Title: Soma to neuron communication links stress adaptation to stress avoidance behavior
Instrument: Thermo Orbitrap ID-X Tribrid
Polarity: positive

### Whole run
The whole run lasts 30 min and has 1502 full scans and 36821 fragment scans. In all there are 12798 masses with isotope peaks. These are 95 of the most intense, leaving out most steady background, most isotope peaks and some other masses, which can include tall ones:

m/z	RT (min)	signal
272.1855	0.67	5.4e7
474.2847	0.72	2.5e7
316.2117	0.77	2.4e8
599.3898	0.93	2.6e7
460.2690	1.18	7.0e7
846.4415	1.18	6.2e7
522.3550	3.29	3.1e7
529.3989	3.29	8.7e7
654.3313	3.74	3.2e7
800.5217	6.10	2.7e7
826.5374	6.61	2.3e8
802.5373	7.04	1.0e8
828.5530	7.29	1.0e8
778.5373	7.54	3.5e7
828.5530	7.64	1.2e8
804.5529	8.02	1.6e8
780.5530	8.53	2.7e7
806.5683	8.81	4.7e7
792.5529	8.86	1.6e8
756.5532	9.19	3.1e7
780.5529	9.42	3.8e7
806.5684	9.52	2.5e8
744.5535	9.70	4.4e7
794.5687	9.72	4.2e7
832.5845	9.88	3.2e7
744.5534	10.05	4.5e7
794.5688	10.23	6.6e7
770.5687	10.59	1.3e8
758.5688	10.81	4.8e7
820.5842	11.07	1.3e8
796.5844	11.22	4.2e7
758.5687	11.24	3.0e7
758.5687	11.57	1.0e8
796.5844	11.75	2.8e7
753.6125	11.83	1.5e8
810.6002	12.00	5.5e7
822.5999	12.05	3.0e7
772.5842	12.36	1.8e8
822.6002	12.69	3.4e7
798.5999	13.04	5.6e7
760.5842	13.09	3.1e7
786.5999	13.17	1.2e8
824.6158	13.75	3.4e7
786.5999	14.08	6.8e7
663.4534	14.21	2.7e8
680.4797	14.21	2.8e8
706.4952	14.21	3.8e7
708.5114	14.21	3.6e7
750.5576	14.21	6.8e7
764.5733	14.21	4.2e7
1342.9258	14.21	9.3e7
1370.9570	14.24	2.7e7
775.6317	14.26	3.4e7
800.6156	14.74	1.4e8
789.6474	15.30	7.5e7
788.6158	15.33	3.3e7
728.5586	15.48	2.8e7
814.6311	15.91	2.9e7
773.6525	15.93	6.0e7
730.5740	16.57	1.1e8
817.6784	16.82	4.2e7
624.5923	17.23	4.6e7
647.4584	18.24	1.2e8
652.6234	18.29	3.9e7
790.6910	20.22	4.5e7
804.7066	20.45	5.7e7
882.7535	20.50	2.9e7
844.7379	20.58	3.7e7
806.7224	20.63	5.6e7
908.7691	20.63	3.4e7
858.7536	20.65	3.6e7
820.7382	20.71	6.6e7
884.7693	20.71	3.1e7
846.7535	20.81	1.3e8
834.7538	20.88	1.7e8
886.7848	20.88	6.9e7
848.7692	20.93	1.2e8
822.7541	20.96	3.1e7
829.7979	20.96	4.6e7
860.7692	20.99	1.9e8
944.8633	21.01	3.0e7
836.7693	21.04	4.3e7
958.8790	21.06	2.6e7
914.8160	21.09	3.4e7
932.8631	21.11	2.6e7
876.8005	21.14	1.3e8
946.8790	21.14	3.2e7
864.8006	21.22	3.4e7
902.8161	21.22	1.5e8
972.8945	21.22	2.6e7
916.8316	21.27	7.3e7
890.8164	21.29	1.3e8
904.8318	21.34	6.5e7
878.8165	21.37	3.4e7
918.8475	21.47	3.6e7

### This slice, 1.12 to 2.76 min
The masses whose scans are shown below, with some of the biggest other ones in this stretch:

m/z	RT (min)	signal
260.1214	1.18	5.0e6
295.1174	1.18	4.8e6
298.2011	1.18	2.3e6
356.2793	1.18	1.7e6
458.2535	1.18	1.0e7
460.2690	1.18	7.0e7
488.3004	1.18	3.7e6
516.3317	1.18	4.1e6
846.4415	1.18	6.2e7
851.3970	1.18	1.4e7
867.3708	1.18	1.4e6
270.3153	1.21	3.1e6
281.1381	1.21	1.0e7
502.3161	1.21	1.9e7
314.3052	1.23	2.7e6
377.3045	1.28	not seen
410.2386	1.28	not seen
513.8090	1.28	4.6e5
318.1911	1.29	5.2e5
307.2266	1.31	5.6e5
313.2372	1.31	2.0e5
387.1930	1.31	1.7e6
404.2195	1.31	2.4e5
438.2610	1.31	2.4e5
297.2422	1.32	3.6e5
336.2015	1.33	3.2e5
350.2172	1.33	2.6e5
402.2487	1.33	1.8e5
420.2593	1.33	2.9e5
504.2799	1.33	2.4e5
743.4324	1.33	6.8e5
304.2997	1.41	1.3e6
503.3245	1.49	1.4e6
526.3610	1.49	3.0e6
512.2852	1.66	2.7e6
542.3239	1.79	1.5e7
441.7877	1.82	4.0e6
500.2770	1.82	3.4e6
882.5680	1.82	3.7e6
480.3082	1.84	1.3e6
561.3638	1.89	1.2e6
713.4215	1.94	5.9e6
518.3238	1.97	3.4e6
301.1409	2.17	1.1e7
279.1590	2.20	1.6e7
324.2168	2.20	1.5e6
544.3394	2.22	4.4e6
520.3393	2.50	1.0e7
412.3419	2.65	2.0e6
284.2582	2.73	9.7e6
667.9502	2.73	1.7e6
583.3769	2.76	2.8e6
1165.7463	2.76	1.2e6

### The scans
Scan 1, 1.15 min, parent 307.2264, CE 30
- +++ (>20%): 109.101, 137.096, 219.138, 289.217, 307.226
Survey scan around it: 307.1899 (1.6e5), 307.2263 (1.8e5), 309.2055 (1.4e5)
C19H31O3+; most likely C19H30O3 as [M+H]+. No structure assigned. (p = 0.96)

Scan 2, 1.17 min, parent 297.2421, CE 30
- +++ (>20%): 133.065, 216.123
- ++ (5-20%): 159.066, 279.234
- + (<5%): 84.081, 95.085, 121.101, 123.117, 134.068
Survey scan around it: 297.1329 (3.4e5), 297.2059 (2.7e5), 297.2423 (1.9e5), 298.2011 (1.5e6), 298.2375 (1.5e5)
The ion is C18H33O3+. A better scan would help confirm this. Much of the strong signal is not assigned to this ion. The spectrum may be mixed.

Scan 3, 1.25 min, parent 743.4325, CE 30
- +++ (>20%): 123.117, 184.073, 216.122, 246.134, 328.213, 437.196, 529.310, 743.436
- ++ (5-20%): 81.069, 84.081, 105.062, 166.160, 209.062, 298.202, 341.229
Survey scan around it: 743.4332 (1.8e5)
By mass alone: 123.117 C9H15+, 84.081 C5H10N+.

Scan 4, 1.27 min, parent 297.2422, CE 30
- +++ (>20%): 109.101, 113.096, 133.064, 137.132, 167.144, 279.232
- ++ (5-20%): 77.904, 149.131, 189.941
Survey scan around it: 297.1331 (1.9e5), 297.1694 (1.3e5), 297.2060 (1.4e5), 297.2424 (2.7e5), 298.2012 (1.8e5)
Precursor loses H2O to 279.232. A weak lead: FA 18:2;O, C18H32O3, [M+H]+. (p = 0.65) The spectrum may be mixed.

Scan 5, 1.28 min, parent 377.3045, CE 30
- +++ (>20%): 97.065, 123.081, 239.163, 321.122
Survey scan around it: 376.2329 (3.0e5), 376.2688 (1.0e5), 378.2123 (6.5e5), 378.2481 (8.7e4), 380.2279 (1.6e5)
Best ion formula, uncertain: C24H41O3+. (p = 0.81)

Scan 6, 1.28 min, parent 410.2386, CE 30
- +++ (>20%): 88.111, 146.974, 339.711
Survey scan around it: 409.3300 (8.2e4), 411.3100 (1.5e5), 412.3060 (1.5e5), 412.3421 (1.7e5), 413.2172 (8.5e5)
Best ion formula, uncertain: C18H36NO9+. Another ion of the same compound would help confirm this.

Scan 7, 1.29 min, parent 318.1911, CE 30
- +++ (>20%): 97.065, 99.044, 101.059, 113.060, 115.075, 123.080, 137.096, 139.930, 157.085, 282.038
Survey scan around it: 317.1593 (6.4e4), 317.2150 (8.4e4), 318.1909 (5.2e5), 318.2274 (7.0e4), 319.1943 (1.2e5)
Best ion formula, uncertain: C15H28NO6+. (p = 0.87)

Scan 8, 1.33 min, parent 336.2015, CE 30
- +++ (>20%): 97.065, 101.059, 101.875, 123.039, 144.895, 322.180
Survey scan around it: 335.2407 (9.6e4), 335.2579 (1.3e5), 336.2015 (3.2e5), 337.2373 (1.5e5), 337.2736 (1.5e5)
C15H30NO7+; most likely C15H26O7 as [M+NH4]+. No structure assigned. A better scan would help confirm this. (p = 0.70)

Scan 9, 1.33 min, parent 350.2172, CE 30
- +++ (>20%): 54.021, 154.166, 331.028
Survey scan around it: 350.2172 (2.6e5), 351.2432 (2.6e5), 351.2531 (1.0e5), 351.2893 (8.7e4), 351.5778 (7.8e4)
Best ion formula, uncertain: C16H32NO7+. A better scan would help confirm this. Much of the strong signal is not assigned to this ion.

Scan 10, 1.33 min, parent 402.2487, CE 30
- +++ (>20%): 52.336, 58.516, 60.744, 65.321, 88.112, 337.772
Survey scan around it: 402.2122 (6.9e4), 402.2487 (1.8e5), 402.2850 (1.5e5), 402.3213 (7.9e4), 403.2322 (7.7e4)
Best ion formula, uncertain: C20H36NO7+. Another ion of the same compound would help confirm this. Much of the strong signal is not assigned to this ion. The spectrum may be mixed.

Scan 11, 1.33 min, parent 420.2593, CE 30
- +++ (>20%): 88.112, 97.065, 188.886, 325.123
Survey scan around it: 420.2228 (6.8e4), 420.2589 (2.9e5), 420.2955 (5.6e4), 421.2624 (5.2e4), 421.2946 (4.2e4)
Best ion formula, uncertain: C20H38NO8+. A better scan would help confirm this. (p = 0.78)

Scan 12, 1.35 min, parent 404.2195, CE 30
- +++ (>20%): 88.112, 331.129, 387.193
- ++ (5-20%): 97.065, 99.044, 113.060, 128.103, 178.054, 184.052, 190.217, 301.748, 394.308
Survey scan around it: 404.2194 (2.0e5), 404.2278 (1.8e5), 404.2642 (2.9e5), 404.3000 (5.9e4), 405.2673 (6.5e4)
Precursor loses NH3 to 387.193. By mass alone: 113.060 C6H9O2+, 99.044 C5H7O2+, 97.065 C6H9O+, 88.112 C5H14N+. Tentative formulas, best first: C19H35NO6P+ 0.57; C24H31NNaO3+ 0.12. The spectrum may be mixed.

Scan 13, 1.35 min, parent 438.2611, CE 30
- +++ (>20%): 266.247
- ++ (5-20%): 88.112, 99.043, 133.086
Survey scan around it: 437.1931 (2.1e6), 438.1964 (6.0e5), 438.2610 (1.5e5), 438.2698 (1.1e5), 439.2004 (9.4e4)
Best ion formula, uncertain: C22H41KNO5+. Another ion of the same compound would help confirm this. (p = 0.82) The spectrum may be mixed.

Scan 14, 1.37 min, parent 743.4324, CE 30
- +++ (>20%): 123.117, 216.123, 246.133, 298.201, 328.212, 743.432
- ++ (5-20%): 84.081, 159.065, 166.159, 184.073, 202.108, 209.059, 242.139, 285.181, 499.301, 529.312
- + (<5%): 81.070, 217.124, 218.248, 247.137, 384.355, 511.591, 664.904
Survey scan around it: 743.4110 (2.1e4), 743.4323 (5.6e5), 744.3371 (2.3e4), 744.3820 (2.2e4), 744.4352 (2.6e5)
By mass alone: 166.159 C11H20N+, 123.117 C9H15+, 84.081 C5H10N+.

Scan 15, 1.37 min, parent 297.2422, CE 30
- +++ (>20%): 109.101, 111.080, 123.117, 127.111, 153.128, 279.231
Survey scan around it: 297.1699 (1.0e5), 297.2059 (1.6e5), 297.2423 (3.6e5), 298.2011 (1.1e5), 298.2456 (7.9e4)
The ion is C18H33O3+. (p = 0.99)

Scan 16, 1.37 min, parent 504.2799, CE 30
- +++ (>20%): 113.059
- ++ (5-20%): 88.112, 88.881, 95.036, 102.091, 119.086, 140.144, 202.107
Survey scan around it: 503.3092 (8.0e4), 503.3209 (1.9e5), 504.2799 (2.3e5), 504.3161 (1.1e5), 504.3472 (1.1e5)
By mass alone: 113.059 C6H9O2+, 102.091 C5H12NO+, 88.112 C5H14N+. Tentative formulas, best first: C24H42NO10+ 0.84. The spectrum may be mixed.

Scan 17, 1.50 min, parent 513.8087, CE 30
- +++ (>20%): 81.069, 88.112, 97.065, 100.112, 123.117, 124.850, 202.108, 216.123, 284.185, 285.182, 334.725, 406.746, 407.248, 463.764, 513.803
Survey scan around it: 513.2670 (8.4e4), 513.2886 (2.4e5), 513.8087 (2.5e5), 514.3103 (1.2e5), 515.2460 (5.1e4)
By mass alone: 123.117 C9H15+, 100.112 C6H14N+, 97.065 C6H9O+, 88.112 C5H14N+. The spectrum may be mixed.

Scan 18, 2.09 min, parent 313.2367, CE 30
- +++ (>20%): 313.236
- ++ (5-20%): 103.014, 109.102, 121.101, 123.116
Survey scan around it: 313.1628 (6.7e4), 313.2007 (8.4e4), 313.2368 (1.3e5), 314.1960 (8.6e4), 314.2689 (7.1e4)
Best ion formula, uncertain: C18H33O4+. A better scan would help confirm this. (p = 0.88) The spectrum may be mixed.

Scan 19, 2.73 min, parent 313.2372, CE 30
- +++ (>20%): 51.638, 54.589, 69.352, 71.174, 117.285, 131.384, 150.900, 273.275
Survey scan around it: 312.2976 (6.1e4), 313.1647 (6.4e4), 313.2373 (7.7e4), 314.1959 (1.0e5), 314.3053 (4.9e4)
The ion is C18H33O4+. A better scan would help confirm this. Much of the strong signal is not assigned to this ion. The spectrum may be mixed.

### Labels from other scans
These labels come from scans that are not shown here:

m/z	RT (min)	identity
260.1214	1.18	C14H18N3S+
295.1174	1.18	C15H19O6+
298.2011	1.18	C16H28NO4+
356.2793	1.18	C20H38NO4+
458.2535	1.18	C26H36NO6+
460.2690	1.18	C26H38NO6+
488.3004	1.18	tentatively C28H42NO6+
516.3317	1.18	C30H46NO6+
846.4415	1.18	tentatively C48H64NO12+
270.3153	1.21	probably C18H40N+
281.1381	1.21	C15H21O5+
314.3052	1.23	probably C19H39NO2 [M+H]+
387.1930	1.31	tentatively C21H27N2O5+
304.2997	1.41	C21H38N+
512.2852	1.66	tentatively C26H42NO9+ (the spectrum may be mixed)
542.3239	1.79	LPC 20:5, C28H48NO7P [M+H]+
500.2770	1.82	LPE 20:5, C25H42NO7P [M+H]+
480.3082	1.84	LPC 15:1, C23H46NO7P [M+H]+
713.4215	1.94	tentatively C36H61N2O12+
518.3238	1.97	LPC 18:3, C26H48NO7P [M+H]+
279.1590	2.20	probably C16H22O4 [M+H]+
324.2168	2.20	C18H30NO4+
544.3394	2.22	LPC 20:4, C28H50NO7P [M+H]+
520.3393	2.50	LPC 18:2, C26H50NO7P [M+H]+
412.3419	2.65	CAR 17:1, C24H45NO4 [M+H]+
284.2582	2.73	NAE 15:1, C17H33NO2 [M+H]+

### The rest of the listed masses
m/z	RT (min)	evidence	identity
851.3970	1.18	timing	probably [M+Na]+ of the molecule that gives 846.4415 (tentatively C48H60O12)
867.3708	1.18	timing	probably [M+K]+ of the molecule that gives 846.4415 (tentatively C48H60O12)
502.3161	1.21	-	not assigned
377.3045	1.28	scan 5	tentatively C24H41O3+ (not in the survey scan, so doubtful)
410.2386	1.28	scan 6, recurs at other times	tentatively C18H36NO9+ (not in the survey scan, so doubtful) (perhaps background, or a peak's tail)
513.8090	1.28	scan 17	not assigned
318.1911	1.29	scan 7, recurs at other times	tentatively C15H28NO6+ (perhaps background, or a peak's tail)
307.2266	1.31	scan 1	probably C19H30O3 [M+H]+
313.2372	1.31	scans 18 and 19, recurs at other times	tentatively C18H33O4+ (the spectrum may be mixed) (perhaps background, or a peak's tail)
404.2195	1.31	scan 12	not assigned
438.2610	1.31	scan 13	tentatively C22H41KNO5+ (the spectrum may be mixed)
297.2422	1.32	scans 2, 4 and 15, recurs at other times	tentatively FA 18:2;O, C18H32O3 [M+H]+ (the spectrum may be mixed) (perhaps background, or a peak's tail)
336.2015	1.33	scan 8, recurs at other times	probably C15H26O7 [M+NH4]+ (perhaps background, or a peak's tail)
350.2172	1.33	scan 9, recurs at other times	tentatively C16H32NO7+ (the spectrum may be mixed) (perhaps background, or a peak's tail)
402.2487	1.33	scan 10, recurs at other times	tentatively C20H36NO7+ (the spectrum may be mixed) (perhaps background, or a peak's tail)
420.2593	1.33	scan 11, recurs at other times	tentatively C20H38NO8+ (perhaps background, or a peak's tail)
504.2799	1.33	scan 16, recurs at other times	not assigned (perhaps background, or a peak's tail)
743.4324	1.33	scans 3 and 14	not assigned
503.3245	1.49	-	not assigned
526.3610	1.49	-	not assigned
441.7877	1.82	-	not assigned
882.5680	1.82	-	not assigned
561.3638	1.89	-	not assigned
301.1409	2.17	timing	probably [M+Na]+ of the molecule that gives 279.1590 (C16H22O4)
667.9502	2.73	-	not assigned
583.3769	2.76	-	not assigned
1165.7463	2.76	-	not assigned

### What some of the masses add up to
- At 1.18 min, 3 masses probably come from one molecule, C48H60O12: 846.4415 [M+NH4]+, 851.3970 [M+Na]+ and 867.3708 [M+K]+.
- At 2.20 min, 2 masses probably come from one molecule, C16H22O4: 279.1590 [M+H]+ and 301.1409 [M+Na]+.